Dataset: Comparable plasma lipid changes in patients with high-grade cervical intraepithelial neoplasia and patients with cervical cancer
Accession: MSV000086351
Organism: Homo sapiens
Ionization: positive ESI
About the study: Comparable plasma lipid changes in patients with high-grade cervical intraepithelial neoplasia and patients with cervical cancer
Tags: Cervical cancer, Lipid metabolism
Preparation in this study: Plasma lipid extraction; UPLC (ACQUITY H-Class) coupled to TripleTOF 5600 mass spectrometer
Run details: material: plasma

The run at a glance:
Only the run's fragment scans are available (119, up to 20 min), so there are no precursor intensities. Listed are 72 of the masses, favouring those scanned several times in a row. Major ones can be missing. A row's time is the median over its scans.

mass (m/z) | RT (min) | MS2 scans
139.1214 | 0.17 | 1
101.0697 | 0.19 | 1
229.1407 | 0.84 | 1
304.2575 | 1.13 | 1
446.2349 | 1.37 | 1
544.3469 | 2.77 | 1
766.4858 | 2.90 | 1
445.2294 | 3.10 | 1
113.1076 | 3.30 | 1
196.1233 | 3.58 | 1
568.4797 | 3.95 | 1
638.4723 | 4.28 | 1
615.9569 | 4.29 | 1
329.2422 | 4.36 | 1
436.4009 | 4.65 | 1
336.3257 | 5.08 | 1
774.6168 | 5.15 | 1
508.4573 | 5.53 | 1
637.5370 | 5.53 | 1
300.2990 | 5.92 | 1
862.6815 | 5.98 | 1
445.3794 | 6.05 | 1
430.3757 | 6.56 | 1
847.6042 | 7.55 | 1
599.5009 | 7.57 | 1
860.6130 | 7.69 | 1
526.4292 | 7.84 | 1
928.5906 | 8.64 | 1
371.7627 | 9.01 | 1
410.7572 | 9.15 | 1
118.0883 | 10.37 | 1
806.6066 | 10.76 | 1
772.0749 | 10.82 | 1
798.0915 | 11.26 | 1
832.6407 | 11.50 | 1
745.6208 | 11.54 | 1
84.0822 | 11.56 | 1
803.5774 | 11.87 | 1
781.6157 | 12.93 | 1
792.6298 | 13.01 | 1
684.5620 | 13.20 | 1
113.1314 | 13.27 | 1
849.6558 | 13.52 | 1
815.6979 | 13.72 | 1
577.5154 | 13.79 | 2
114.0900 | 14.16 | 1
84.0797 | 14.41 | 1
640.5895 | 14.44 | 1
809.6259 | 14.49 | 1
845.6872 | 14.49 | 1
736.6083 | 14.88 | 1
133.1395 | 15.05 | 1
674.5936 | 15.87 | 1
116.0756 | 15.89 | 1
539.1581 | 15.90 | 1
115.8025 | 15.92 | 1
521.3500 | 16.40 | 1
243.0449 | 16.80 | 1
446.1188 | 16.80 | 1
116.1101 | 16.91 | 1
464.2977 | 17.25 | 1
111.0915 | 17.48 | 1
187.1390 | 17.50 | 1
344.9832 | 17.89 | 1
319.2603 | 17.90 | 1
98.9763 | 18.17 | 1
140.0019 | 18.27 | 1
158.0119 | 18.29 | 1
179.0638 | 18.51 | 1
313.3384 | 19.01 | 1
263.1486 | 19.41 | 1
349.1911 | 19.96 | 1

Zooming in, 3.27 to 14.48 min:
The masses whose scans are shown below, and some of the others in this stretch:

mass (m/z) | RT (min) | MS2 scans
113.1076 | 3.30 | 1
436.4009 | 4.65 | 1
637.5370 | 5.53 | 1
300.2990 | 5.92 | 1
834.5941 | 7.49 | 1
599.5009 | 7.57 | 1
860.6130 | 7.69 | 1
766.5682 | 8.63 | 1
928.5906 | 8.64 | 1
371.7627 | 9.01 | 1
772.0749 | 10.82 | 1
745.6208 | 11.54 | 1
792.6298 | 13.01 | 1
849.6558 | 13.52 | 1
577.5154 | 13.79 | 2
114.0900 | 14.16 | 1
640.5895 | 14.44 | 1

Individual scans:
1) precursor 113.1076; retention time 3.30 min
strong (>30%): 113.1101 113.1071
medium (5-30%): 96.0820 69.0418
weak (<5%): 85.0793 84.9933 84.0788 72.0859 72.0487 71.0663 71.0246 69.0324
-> Mass differences fit NH3 to 96.0820. Tentative composition C6H13N2+.

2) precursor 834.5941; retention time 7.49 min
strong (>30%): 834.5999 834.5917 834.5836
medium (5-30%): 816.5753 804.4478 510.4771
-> Tentative composition C44H84NO13+. This scan alone may not settle the call.

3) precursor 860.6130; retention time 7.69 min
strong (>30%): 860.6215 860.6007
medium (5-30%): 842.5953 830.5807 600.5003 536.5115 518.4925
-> Mass differences fit C12H20O10 to 536.5115. Fragments: 842.5953 C46H84NO12+, 518.4925 C34H64NO2+. Probably Hex2Cer 34:2;O2, C46H85NO13, as [M+H]+.

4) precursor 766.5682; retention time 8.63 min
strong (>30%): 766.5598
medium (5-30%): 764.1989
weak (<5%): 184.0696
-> Tentative composition C44H81NO7P+. This scan alone may not settle the call.

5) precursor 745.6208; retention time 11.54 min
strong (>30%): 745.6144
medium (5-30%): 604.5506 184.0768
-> C42H86N2O6P+; most likely C42H85N2O6P as [M+H]+. No structure assigned.

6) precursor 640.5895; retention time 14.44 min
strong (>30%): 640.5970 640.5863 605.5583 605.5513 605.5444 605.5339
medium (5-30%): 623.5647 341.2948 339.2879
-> Mass differences fit NH3 to 623.5647, H2O + NH3 to 605.5513. Tentative composition C39H78NO5+. Likely class: Glycerolipids.

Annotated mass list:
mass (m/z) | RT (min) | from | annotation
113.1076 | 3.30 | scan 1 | tentatively C6H13N2+
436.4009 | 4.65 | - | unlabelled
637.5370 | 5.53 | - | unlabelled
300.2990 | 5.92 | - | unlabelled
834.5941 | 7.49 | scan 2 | tentatively C44H84NO13+
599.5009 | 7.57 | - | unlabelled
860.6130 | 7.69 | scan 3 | likely Hex2Cer 34:2;O2, C46H85NO13 [M+H]+
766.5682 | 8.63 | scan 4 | tentatively C44H81NO7P+
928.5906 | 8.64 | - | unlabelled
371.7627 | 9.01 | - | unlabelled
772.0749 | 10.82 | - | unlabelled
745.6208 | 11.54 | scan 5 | probably C42H85N2O6P [M+H]+
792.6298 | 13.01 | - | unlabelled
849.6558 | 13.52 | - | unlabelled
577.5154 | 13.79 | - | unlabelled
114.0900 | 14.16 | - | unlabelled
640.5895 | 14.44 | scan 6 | tentatively C39H78NO5+